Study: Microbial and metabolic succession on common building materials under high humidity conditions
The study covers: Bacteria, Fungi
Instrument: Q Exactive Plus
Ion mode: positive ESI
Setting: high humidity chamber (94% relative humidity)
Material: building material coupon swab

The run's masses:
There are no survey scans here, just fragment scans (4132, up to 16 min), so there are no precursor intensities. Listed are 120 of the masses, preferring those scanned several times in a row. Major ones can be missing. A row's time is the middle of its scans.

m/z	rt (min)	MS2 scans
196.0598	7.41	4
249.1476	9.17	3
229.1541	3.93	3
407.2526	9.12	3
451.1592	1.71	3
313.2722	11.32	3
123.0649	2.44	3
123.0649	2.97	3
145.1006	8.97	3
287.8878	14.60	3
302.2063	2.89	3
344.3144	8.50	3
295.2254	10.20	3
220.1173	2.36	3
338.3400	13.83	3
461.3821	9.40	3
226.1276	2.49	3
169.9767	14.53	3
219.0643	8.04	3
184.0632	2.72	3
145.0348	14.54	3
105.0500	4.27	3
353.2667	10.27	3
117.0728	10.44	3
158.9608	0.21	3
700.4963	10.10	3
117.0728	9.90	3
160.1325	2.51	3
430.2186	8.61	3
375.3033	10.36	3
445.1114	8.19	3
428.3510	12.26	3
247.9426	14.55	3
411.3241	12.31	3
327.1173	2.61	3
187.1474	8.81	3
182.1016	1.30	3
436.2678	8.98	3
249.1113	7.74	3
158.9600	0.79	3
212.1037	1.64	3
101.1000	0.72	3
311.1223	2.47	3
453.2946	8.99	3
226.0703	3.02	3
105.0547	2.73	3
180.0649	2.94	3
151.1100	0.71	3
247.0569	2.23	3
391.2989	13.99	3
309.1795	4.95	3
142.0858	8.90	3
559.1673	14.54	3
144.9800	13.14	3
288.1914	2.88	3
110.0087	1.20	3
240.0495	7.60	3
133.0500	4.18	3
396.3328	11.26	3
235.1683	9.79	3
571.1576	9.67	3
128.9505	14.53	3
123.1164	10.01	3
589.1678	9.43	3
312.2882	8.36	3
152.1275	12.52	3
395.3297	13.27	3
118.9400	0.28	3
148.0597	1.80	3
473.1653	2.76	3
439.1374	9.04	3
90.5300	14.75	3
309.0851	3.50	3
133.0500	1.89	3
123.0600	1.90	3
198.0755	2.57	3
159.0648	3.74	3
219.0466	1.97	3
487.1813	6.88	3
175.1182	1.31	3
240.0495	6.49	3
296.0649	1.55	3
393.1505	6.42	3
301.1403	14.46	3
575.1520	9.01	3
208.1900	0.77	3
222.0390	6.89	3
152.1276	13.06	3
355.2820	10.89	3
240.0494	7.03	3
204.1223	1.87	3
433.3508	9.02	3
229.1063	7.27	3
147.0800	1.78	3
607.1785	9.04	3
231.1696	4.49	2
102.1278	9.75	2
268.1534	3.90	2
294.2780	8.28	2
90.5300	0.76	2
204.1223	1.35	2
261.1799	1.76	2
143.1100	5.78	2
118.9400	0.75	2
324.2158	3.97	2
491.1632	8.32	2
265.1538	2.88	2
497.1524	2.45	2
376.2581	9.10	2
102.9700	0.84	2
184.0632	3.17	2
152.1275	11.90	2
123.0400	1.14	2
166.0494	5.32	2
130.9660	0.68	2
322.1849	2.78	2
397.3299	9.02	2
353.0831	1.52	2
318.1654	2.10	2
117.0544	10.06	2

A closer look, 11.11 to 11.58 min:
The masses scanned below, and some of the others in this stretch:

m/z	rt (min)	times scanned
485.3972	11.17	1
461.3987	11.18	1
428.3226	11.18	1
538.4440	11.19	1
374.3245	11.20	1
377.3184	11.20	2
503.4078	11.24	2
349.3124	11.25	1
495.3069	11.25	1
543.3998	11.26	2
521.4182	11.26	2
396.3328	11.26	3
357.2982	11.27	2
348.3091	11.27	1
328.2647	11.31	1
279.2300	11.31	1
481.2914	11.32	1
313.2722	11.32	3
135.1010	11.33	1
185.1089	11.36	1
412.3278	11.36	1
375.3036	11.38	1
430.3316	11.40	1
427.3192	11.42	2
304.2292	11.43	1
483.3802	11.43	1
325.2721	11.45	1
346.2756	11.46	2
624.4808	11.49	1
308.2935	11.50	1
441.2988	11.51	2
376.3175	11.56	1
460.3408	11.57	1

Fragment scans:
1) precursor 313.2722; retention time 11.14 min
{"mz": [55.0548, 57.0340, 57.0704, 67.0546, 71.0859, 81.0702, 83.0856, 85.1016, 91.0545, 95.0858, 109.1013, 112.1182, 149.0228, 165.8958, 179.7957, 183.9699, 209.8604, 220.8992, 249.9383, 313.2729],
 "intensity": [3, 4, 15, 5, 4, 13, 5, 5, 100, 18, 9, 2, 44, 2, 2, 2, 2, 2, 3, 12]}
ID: Tentatively the lipid MG 16:0 (C19H38O4, [M+H-H2O]+).
Assigned peaks:
- m/z 57.0340 C3H5O+
- m/z 57.0704 C4H9+
- m/z 67.0546 C5H7+
- m/z 71.0859 C5H11+
- m/z 81.0702 C6H9+
- m/z 83.0856 C6H11+
- m/z 85.1016 C6H13+
- m/z 91.0545 C7H7+
- m/z 95.0858 C7H11+
- m/z 109.1013 C8H13+
- m/z 313.2729 C19H37O3+ (precursor)

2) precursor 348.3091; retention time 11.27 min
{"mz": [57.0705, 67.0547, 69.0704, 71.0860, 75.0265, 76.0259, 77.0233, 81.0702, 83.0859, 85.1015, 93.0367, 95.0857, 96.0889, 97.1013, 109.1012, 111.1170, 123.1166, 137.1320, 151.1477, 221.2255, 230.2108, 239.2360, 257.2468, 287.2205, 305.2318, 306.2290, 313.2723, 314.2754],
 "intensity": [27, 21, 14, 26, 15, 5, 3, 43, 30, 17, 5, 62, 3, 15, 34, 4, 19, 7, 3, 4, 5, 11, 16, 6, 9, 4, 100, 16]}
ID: Comes out with scan 1, and the two masses fit one molecule, C19H38O4, as [M+H-H2O]+ there and [M+NH4]+ here. C19H38O4, [M+NH4]+: MG 16:0 or an isomer (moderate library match). The spectrum gives chain length, not branching or attachment site.
Assigned peaks:
- m/z 71.0860 C5H11+
- m/z 81.0702 C6H9+
- m/z 83.0859 C6H11+
- m/z 85.1015 C6H13+
- m/z 95.0857 C7H11+
- m/z 97.1013 C7H13+
- m/z 109.1012 C8H13+
- m/z 111.1170 C8H15+
- m/z 123.1166 C9H15+
- m/z 137.1320 C10H17+
- m/z 151.1477 C11H19+
- m/z 239.2360 C16H31O+
- m/z 257.2468 C16H33O2+ (C3H9NO2 lost)
- m/z 313.2723 C19H37O3+ (H2O + NH3 lost)

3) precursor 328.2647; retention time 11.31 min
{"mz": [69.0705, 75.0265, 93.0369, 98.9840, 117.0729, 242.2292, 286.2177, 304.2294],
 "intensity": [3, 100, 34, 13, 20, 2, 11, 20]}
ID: Mass differences fit C3H6 to 286.2177. Candidate ion formulas, none certain: C19H38NOS+, score 0.31.

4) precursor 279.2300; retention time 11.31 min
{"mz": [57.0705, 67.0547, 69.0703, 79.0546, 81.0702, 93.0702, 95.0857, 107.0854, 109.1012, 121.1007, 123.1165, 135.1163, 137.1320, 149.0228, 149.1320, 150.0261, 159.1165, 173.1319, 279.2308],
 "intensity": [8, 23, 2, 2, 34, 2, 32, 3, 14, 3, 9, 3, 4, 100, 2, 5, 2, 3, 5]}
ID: Ion formula C18H31O2+; adduct and structure open. Class: Fatty Acyls.
Assigned peaks:
- m/z 57.0705 C4H9+
- m/z 67.0547 C5H7+
- m/z 81.0702 C6H9+
- m/z 95.0857 C7H11+
- m/z 109.1012 C8H13+
- m/z 123.1165 C9H15+
- m/z 279.2308 C18H31O2+ (precursor)

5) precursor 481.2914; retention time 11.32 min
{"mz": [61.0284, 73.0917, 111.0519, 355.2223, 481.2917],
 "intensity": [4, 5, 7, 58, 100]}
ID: Ion formula probably C23H46O8P+. This ion alone may not settle the call.

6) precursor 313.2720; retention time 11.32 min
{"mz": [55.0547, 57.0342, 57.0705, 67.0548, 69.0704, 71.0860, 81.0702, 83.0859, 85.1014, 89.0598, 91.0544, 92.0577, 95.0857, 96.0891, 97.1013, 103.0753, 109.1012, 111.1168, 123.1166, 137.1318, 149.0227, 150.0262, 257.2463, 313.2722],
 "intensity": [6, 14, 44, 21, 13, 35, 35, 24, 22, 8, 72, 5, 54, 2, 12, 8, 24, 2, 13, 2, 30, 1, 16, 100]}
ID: Ion formula C19H37O3+; adduct and structure open.
Assigned peaks:
- m/z 55.0547 C4H7+
- m/z 57.0342 C3H5O+
- m/z 57.0705 C4H9+
- m/z 67.0548 C5H7+
- m/z 69.0704 C5H9+
- m/z 71.0860 C5H11+
- m/z 81.0702 C6H9+
- m/z 83.0859 C6H11+
- m/z 85.1014 C6H13+
- m/z 91.0544 C7H7+
- m/z 95.0857 C7H11+
- m/z 97.1013 C7H13+
- m/z 103.0753 C5H11O2+
- m/z 109.1012 C8H13+
- m/z 123.1166 C9H15+
- m/z 257.2463 C16H33O2+ (C3H4O lost)
- m/z 313.2722 C19H37O3+ (precursor)

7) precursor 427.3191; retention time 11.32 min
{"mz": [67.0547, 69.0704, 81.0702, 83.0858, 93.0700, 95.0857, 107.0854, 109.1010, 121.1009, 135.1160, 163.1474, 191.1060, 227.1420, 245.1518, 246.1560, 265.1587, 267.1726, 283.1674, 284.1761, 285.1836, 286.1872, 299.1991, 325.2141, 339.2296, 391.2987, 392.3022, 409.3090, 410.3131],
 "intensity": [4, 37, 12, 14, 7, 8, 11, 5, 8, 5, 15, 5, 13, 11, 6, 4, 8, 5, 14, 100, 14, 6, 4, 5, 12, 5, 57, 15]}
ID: Ion formula C28H43O3+; adduct and structure open.
Assigned peaks:
- m/z 69.0704 C5H9+
- m/z 81.0702 C6H9+
- m/z 83.0858 C6H11+
- m/z 93.0700 C7H9+
- m/z 95.0857 C7H11+
- m/z 107.0854 C8H11+
- m/z 109.1010 C8H13+
- m/z 121.1009 C9H13+
- m/z 135.1160 C10H15+
- m/z 163.1474 C12H19+
- m/z 191.1060 C12H15O2+
- m/z 227.1420 C16H19O+
- m/z 284.1761 C19H24O2+•
- m/z 285.1836 C19H25O2+
- m/z 299.1991 C20H27O2+
- m/z 391.2987 C28H39O+ (2 H2O lost)
- m/z 409.3090 C28H41O2+ (H2O lost)

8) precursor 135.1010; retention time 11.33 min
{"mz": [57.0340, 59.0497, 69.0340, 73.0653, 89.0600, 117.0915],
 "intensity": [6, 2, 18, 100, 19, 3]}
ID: Likely 2-(2-Ethoxyethoxy)ethanol, CCOCCOCCO (C6H14O3, [M+H]+).
Chance of each structure for C6H14O3 [M+H]+:
- 77% 2-(2-Ethoxyethoxy)ethanol, CCOCCOCCO
- 23% none of these
Assigned peaks:
- m/z 57.0340 C3H5O+
- m/z 69.0340 C4H5O+
- m/z 73.0653 C4H9O+ (C2H6O2 lost)
- m/z 89.0600 C4H9O2+ (C2H6O lost)

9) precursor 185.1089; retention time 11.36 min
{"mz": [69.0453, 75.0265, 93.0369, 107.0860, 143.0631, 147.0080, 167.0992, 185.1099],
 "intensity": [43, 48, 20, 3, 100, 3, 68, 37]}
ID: Mass differences fit H2O to 167.0992, C3H6 to 143.0631.

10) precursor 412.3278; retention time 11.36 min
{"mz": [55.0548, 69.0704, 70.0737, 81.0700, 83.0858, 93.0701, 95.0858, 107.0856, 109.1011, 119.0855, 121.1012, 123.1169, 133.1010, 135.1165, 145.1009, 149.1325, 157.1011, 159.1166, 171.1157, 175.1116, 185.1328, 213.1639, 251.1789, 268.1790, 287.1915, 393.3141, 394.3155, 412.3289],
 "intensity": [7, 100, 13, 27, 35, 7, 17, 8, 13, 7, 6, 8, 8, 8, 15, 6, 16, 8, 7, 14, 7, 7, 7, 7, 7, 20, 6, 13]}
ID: Ion formula probably C28H43O2+. The selected precursor is its M+1 isotope peak.

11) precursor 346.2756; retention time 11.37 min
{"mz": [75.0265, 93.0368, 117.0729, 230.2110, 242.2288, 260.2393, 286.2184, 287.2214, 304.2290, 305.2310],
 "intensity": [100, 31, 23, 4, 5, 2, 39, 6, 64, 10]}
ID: Mass differences fit C3H6 to 304.2290. Candidate ion formulas, none certain: C19H40NO2S+, score 0.21.

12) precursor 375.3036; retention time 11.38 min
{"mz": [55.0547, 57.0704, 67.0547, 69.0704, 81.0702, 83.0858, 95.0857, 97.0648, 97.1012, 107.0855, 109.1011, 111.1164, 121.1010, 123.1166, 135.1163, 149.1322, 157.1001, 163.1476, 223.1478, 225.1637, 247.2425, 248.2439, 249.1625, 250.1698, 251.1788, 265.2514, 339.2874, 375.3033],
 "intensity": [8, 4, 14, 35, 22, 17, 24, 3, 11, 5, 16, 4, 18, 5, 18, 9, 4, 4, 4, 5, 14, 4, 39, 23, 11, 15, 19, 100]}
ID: Ion formula probably C28H39+. This ion alone may not settle the call.
Assigned peaks:
- m/z 55.0547 C4H7+
- m/z 57.0704 C4H9+
- m/z 67.0547 C5H7+
- m/z 69.0704 C5H9+
- m/z 81.0702 C6H9+
- m/z 83.0858 C6H11+
- m/z 95.0857 C7H11+
- m/z 97.1012 C7H13+
- m/z 107.0855 C8H11+
- m/z 109.1011 C8H13+
- m/z 111.1164 C8H15+
- m/z 121.1010 C9H13+
- m/z 123.1166 C9H15+
- m/z 135.1163 C10H15+
- m/z 149.1322 C11H17+
- m/z 157.1001 C12H13+
- m/z 163.1476 C12H19+
- m/z 223.1478 C17H19+
- m/z 225.1637 C17H21+
- m/z 247.2425 C18H31+
- m/z 249.1625 C19H21+
- m/z 251.1788 C19H23+
- m/z 375.3033 C28H39+ (precursor)

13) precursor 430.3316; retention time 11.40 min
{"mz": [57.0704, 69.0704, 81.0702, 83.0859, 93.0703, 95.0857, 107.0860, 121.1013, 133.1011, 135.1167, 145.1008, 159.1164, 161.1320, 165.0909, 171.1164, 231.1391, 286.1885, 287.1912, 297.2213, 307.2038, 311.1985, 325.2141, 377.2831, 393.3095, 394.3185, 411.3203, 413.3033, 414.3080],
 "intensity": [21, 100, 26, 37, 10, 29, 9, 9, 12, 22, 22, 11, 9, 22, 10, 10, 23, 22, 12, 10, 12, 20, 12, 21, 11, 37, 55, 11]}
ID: Fragments with one fitting formula: 171.1164 C13H15+, 161.1320 C12H17+, 159.1164 C12H15+, 145.1008 C11H13+, 135.1167 C10H15+, 133.1011 C10H13+, 121.1013 C9H13+, 107.0860 C8H11+, 95.0857 C7H11+, 93.0703 C7H9+, 83.0859 C6H11+, 81.0702 C6H9+, 69.0704 C5H9+, 57.0704 C4H9+.

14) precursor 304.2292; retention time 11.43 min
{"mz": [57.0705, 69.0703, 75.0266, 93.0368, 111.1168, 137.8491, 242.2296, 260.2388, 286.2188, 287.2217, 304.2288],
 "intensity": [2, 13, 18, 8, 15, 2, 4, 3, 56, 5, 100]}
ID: Mass differences fit H2O to 286.2188. Candidate ion formulas, none certain: C16H34NO2S+, score 0.56. If right, neutral C16H33NO2S, [M+H]+. If C16H34NO2S+: fragment formulas: 286.2188 C16H32NOS+, 111.1168 C8H15+, 93.0368 C3H9OS+, 75.0266 C3H7S+, 69.0703 C5H9+, 57.0705 C4H9+.

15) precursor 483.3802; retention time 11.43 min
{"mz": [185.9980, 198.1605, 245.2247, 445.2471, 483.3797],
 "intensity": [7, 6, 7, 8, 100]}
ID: Ion formula probably C30H52NaO3+. This ion alone may not settle the call.

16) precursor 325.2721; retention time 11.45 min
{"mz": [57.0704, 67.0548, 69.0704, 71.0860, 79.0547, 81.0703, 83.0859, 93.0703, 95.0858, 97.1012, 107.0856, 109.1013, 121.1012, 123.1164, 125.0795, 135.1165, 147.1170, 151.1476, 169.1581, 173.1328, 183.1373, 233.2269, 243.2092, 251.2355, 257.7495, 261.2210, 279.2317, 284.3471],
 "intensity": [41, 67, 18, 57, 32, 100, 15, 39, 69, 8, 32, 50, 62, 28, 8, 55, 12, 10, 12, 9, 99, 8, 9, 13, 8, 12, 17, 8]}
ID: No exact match. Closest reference: 8-hydroxy-8-(3-octyloxiran-2-yl)octanoic acid, CCCCCCCCC1OC1C(O)CCCCCCC(=O)O ([M+H-H2O]+ 297.2424), shifted by +28.0313 (+C2H4). That gives C20H37O3+. The link is tentative.
Assigned peaks:
- m/z 57.0704 C4H9+
- m/z 67.0548 C5H7+
- m/z 69.0704 C5H9+
- m/z 71.0860 C5H11+
- m/z 79.0547 C6H7+
- m/z 81.0703 C6H9+
- m/z 83.0859 C6H11+
- m/z 93.0703 C7H9+
- m/z 95.0858 C7H11+
- m/z 97.1012 C7H13+
- m/z 107.0856 C8H11+
- m/z 109.1013 C8H13+
- m/z 121.1012 C9H13+
- m/z 123.1164 C9H15+
- m/z 135.1165 C10H15+
- m/z 147.1170 C11H15+
- m/z 151.1476 C11H19+
- m/z 169.1581 C11H21O+
- m/z 173.1328 C13H17+
- m/z 183.1373 C11H19O2+
- m/z 233.2269 C17H29+ (C3H8O3 lost)
- m/z 251.2355 C17H31O+ (C3H6O2 lost)
- m/z 261.2210 C18H29O+
- m/z 279.2317 C18H31O2+ (C2H6O lost)

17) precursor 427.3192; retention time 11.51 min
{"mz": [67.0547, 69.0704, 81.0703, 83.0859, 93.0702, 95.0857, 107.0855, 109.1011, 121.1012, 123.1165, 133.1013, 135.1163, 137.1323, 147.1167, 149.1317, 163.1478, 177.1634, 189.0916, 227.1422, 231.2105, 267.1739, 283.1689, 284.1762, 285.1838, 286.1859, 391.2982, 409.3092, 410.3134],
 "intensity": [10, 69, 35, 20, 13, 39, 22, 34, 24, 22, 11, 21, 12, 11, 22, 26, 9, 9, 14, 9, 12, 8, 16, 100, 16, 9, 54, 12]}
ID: Ion formula C28H43O3+; adduct and structure open. Class: Steroids and steroid derivatives.
Assigned peaks:
- m/z 67.0547 C5H7+
- m/z 69.0704 C5H9+
- m/z 81.0703 C6H9+
- m/z 83.0859 C6H11+
- m/z 93.0702 C7H9+
- m/z 95.0857 C7H11+
- m/z 107.0855 C8H11+
- m/z 109.1011 C8H13+
- m/z 121.1012 C9H13+
- m/z 123.1165 C9H15+
- m/z 133.1013 C10H13+
- m/z 135.1163 C10H15+
- m/z 137.1323 C10H17+
- m/z 147.1167 C11H15+
- m/z 149.1317 C11H17+
- m/z 163.1478 C12H19+
- m/z 177.1634 C13H21+
- m/z 189.0916 C12H13O2+
- m/z 227.1422 C16H19O+
- m/z 231.2105 C17H27+
- m/z 267.1739 C19H23O+
- m/z 283.1689 C19H23O2+
- m/z 284.1762 C19H24O2+•
- m/z 285.1838 C19H25O2+
- m/z 391.2982 C28H39O+ (2 H2O lost)
- m/z 409.3092 C28H41O2+ (H2O lost)

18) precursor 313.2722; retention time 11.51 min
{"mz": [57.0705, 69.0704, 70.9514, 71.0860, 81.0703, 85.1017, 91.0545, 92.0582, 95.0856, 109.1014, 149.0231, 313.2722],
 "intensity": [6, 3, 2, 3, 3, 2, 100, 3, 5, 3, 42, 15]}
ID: Tentatively the lipid MG 16:0 (C19H38O4, [M+H-H2O]+).
Assigned peaks:
- m/z 57.0705 C4H9+
- m/z 91.0545 C7H7+
- m/z 95.0856 C7H11+
- m/z 313.2722 C19H37O3+ (precursor)

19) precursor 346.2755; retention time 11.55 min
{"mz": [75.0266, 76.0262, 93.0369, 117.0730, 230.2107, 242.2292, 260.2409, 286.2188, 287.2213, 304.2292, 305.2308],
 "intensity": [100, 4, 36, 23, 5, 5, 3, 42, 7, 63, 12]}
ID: Mass differences fit C3H6 to 304.2292. Candidate ion formulas, none certain: C19H40NO2S+, score 0.12.

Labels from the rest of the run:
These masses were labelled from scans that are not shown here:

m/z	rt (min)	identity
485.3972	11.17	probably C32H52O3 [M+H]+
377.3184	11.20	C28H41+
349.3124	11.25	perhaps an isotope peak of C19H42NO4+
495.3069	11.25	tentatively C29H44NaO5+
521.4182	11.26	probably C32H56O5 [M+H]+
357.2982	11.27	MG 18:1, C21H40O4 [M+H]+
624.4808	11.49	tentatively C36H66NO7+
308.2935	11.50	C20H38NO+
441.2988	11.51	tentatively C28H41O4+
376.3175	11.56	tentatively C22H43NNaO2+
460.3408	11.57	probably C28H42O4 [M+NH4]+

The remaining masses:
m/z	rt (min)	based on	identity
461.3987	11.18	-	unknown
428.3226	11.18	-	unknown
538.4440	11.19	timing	probably [M+NH4]+ of the molecule that gives 521.4182 (C32H56O5)
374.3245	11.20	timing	probably [M+NH4]+ of the molecule that gives 357.2982 (MG 18:1)
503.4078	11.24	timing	probably [M+H-H2O]+ of the molecule that gives 521.4182 (C32H56O5)
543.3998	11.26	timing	probably [M+Na]+ of the molecule that gives 521.4182 (C32H56O5)
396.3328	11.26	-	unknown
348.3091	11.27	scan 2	tentatively MG 16:0 or an isomer, C19H38O4 [M+NH4]+
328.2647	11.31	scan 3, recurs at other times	unknown (perhaps background, or a peak's tail)
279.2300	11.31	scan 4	C18H31O2+
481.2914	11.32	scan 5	tentatively C23H46O8P+
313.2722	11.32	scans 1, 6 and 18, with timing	probably [M+H-H2O]+ of the molecule that gives 348.3091 (tentatively MG 16:0 or an isomer)
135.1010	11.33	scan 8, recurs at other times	likely 2-(2-Ethoxyethoxy)ethanol, C6H14O3 [M+H]+, usually a lab contaminant (perhaps background, or a peak's tail)
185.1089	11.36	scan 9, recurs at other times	unknown (perhaps background, or a peak's tail)
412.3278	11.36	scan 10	perhaps an isotope peak of C28H43O2+
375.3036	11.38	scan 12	tentatively C28H39+
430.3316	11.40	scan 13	unknown
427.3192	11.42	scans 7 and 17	C28H43O3+
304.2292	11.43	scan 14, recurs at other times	unknown (perhaps background, or a peak's tail)
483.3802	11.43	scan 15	tentatively C30H52NaO3+
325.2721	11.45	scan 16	C20H37O3+
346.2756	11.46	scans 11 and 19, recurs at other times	unknown (perhaps background, or a peak's tail)

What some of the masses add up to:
- At 11.26 min, 4 masses probably come from one molecule, C32H56O5: 521.4182 [M+H]+, 543.3998 [M+Na]+, 538.4440 [M+NH4]+ and 503.4078 [M+H-H2O]+.
- At 11.27 min, 2 masses probably come from one molecule, MG 18:1 (C21H40O4): 357.2982 [M+H]+ and 374.3245 [M+NH4]+.
- At 11.27 min, 2 masses probably come from one molecule, tentatively MG 16:0 or an isomer (C19H38O4): 348.3091 [M+NH4]+ and 313.2722 [M+H-H2O]+.